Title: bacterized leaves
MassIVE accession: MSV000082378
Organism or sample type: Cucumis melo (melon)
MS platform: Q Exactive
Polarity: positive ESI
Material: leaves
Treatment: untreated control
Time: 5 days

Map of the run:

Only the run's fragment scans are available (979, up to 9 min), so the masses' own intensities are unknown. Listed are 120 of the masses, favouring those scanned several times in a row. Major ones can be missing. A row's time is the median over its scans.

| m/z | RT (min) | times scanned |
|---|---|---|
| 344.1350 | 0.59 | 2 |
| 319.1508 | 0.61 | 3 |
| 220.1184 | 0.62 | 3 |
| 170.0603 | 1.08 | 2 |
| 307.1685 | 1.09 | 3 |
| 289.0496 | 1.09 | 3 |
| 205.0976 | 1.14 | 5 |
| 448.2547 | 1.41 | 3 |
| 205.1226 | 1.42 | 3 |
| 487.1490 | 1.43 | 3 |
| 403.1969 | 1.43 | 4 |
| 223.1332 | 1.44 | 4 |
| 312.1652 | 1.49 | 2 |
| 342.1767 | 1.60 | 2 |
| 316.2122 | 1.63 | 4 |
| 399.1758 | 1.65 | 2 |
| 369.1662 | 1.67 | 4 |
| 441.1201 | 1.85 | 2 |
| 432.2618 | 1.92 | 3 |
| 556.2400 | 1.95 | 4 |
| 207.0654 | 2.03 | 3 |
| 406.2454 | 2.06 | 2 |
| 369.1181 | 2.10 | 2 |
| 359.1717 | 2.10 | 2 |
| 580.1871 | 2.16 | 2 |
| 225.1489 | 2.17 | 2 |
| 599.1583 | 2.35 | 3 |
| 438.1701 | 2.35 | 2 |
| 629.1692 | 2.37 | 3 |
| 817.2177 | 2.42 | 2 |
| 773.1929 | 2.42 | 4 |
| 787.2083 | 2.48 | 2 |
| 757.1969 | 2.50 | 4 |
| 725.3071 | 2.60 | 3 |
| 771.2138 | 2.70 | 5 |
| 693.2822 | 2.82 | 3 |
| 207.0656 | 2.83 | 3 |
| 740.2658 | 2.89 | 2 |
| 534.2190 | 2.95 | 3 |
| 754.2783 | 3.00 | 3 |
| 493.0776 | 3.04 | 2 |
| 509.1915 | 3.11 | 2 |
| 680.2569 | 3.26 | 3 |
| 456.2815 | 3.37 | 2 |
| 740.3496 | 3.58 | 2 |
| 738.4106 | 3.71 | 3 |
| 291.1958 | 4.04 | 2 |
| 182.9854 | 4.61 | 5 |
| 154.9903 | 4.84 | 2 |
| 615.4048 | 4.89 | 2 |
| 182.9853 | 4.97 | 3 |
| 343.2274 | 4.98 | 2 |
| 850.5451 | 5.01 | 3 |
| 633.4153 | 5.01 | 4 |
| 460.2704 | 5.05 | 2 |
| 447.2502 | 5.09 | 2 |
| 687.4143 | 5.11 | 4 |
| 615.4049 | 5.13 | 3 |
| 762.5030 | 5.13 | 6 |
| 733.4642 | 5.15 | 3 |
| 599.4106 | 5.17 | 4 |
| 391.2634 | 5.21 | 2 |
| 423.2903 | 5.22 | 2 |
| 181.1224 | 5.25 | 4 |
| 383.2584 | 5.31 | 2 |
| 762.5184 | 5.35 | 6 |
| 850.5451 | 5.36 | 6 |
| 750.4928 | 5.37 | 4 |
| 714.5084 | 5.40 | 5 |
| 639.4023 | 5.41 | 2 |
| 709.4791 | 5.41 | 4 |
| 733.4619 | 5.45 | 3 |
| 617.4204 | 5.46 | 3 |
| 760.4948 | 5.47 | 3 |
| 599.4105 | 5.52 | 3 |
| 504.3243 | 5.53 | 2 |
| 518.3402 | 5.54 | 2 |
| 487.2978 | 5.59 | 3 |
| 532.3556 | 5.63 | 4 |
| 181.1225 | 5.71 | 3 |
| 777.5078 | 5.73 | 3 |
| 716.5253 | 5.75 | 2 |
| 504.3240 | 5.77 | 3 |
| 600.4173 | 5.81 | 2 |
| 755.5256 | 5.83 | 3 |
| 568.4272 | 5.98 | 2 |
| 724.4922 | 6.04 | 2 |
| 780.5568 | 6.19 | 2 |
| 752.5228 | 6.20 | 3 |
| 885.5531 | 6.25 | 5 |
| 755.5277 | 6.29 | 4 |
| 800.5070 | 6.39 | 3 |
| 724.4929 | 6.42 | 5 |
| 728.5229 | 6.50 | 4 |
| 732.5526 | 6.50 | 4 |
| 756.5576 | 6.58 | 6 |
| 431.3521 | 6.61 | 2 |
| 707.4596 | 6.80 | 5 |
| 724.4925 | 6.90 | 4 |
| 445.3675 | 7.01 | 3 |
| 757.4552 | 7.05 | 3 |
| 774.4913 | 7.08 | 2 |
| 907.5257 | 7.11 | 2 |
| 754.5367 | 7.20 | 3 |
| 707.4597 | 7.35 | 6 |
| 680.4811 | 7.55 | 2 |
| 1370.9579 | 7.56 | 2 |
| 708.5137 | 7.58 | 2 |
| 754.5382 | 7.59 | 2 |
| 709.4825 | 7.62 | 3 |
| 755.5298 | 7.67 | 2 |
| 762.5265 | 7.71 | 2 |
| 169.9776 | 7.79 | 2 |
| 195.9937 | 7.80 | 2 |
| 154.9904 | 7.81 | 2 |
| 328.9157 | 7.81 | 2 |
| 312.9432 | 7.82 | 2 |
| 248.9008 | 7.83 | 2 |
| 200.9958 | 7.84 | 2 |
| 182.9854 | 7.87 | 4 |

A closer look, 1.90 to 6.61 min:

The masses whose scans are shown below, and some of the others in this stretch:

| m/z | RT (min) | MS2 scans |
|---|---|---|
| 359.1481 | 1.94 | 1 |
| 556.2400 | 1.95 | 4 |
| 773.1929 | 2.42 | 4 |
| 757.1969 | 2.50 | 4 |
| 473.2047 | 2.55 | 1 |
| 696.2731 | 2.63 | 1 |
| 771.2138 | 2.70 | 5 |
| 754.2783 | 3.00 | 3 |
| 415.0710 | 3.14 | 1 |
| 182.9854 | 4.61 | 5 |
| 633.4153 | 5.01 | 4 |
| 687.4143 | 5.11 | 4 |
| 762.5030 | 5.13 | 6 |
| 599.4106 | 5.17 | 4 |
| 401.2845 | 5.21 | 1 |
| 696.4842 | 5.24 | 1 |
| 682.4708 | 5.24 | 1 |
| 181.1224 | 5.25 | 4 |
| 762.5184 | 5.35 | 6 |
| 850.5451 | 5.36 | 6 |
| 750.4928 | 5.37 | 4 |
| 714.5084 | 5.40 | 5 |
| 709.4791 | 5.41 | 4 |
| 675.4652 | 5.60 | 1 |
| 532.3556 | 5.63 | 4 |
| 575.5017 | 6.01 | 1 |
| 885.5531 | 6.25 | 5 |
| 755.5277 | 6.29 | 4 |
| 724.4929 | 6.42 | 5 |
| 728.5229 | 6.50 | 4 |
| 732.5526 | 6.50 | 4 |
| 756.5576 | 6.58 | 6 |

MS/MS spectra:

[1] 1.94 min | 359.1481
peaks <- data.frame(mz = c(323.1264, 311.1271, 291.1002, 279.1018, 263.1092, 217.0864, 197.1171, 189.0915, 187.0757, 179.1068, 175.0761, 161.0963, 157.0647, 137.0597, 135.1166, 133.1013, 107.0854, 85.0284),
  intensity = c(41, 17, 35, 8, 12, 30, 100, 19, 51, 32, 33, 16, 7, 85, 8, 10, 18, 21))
[M+H]+ of C20H22O6; a weak lead is pinoresinol, COc1cc(C2OCC3C(c4ccc(O)c(OC)c4)OCC23)ccc1O or something close to it. (p = 0.67).
Fragment ions:
m/z 311.1271 C19H19O4+ (loss of CH4O2)
m/z 279.1018 C18H15O3+
m/z 217.0864 C13H13O3+
m/z 197.1171 C11H17O3+
m/z 189.0915 C12H13O2+
m/z 187.0757 C12H11O2+
m/z 179.1068 C11H15O2+
m/z 175.0761 C11H11O2+
m/z 161.0963 C11H13O+
m/z 157.0647 C11H9O+
m/z 137.0597 C8H9O2+
m/z 135.1166 C10H15+
m/z 133.1013 C10H13+
m/z 107.0854 C8H11+
m/z 85.0284 C4H5O2+

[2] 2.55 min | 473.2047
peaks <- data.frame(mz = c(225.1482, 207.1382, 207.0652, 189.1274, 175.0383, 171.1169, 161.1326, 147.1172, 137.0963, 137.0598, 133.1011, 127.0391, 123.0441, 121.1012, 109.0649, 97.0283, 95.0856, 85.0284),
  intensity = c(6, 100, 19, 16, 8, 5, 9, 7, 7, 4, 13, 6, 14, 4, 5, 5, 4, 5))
Ion formula probably C22H33O11+. This scan alone may not settle the call. (p = 0.75).
Fragment ions:
m/z 225.1482 C13H21O3+
m/z 207.1382 C13H19O2+
m/z 207.0652 C11H11O4+
m/z 189.1274 C13H17O+
m/z 175.0383 C10H7O3+
m/z 171.1169 C13H15+
m/z 161.1326 C12H17+
m/z 147.1172 C11H15+
m/z 137.0963 C9H13O+
m/z 137.0598 C8H9O2+
m/z 133.1011 C10H13+
m/z 127.0391 C6H7O3+
m/z 123.0441 C7H7O2+
m/z 121.1012 C9H13+
m/z 109.0649 C7H9O+
m/z 97.0283 C5H5O2+
m/z 95.0856 C7H11+
m/z 85.0284 C4H5O2+

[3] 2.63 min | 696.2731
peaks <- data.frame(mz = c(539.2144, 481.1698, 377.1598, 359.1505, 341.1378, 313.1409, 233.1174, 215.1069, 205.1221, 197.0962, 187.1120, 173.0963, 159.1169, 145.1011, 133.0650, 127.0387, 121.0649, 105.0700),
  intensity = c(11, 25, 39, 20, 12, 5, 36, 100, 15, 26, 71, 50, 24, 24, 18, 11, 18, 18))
Fragments with one fitting formula: 159.1169 C12H15+, 145.1011 C11H13+, 121.0649 C8H9O+, 105.0700 C8H9+.

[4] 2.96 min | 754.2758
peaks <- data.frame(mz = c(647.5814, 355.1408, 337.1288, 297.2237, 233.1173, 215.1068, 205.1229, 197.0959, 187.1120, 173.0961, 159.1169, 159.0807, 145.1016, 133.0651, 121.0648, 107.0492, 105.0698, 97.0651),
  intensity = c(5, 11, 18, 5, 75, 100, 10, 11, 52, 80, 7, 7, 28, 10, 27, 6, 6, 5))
Formula candidates: C31H48NO20+ 0.83. Under C31H48NO20+: fragment formulas: 337.1288 C17H21O7+, 233.1173 C14H17O3+, 215.1068 C14H15O2+, 205.1229 C13H17O2+, 197.0959 C14H13O+, 187.1120 C13H15O+, 173.0961 C12H13O+, 159.1169 C12H15+, 159.0807 C11H11O+, 145.1016 C11H13+, 133.0651 C9H9O+, 121.0648 C8H9O+, 107.0492 C7H7O+, 105.0698 C8H9+, 97.0651 C6H9O+.

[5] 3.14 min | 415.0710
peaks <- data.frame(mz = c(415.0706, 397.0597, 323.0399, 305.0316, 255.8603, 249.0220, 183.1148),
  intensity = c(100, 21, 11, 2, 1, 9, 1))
Formula candidates: C18H15N4O6S+ 0.22. Precursor loses H2O to 397.0597.

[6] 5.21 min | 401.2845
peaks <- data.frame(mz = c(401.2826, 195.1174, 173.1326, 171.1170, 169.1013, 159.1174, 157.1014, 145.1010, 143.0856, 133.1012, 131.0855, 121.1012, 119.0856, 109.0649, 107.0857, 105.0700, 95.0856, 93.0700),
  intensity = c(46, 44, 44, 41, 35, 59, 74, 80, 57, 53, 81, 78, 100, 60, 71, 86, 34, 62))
Formula candidates: C29H37O+ 0.89. Under C29H37O+: assigned product ions: 195.1174 C15H15+, 173.1326 C13H17+, 171.1170 C13H15+, 169.1013 C13H13+, 159.1174 C12H15+, 157.1014 C12H13+, 145.1010 C11H13+, 143.0856 C11H11+, 133.1012 C10H13+, 131.0855 C10H11+, 121.1012 C9H13+, 119.0856 C9H11+, 109.0649 C7H9O+, 107.0857 C8H11+, 105.0700 C8H9+, 95.0856 C7H11+, 93.0700 C7H9+.

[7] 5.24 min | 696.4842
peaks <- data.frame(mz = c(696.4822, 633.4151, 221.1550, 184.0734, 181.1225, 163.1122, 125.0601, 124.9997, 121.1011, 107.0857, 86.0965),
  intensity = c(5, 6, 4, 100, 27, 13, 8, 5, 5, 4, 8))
Fragments with one fitting formula: 163.1122 C11H15O+, 125.0601 C7H9O2+, 121.1011 C9H13+, 86.0965 C5H12N+.

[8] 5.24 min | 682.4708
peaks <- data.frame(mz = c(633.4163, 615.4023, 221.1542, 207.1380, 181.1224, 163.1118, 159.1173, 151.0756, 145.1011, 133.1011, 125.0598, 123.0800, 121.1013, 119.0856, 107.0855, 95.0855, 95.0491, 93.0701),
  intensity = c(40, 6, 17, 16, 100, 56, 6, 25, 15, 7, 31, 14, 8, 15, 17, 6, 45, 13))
Formula candidates: C41H64NO7+ 0.16; C38H68NO7S+ 0.08. Fragments with one fitting formula: 163.1118 C11H15O+, 159.1173 C12H15+, 145.1011 C11H13+, 133.1011 C10H13+, 125.0598 C7H9O2+, 121.1013 C9H13+, 119.0856 C9H11+, 107.0855 C8H11+, 95.0855 C7H11+, 95.0491 C6H7O+, 93.0701 C7H9+.

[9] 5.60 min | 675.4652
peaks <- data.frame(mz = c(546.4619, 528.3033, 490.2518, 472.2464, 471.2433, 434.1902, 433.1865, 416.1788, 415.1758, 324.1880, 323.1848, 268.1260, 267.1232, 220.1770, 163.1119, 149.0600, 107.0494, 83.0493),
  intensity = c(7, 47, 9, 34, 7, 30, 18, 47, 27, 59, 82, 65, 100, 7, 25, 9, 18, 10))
Ion formula probably C39H64NO8+. The selected precursor is its M+1 isotope peak. (p = 0.60)

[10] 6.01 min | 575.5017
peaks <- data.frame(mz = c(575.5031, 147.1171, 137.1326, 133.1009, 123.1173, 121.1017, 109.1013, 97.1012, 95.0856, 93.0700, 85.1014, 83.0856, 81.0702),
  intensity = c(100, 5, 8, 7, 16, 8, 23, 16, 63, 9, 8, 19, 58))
Ion formula probably C37H67O4+. The call may need more than this one scan. (p = 0.65).
Fragment ions:
m/z 575.5031 precursor
m/z 147.1171 C11H15+
m/z 137.1326 C10H17+
m/z 133.1009 C10H13+
m/z 123.1173 C9H15+
m/z 121.1017 C9H13+
m/z 109.1013 C8H13+
m/z 97.1012 C7H13+
m/z 95.0856 C7H11+
m/z 93.0700 C7H9+
m/z 85.1014 C6H13+
m/z 83.0856 C6H11+
m/z 81.0702 C6H9+

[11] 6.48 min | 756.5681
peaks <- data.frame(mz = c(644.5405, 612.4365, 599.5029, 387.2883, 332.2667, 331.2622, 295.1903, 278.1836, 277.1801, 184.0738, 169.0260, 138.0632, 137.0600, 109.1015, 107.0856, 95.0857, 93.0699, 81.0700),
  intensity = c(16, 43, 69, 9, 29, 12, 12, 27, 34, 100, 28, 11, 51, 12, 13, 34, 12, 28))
Fragments with one fitting formula: 109.1015 C8H13+, 107.0856 C8H11+, 95.0857 C7H11+, 93.0699 C7H9+, 81.0700 C6H9+.

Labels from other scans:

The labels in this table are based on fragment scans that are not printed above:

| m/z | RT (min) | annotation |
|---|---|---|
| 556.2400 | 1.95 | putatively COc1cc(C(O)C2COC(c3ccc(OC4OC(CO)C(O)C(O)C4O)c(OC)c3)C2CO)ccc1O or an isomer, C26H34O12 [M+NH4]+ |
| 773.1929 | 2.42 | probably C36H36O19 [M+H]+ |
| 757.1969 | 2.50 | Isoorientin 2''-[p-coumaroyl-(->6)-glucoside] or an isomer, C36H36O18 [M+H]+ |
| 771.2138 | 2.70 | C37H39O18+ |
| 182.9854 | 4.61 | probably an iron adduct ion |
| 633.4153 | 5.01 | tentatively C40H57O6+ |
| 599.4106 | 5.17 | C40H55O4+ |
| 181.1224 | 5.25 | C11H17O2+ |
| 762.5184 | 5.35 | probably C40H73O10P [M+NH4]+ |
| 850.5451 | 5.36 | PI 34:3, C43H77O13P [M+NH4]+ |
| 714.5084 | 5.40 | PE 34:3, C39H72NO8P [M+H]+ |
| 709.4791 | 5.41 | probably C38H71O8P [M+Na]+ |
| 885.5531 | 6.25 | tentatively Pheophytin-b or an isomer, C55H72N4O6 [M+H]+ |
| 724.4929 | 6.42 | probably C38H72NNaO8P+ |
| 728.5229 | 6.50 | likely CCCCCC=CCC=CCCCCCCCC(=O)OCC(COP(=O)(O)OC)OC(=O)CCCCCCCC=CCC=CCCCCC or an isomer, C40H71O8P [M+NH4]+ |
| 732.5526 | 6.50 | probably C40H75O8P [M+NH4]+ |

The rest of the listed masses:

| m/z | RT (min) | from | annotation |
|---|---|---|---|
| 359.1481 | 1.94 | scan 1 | tentatively pinoresinol or an isomer, C20H22O6 [M+H]+ |
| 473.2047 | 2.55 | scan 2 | tentatively C22H33O11+ |
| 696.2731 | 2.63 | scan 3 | no label |
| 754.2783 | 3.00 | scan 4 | no label |
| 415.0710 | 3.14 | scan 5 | no label |
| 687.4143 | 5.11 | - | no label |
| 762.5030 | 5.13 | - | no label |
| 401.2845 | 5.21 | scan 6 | no label |
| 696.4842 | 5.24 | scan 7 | no label |
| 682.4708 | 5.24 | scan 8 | no label |
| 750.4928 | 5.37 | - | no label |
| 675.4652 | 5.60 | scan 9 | perhaps an isotope peak of C39H64NO8+ |
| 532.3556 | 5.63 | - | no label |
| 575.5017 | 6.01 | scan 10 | tentatively C37H67O4+ |
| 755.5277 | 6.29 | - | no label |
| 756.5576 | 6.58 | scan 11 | no label |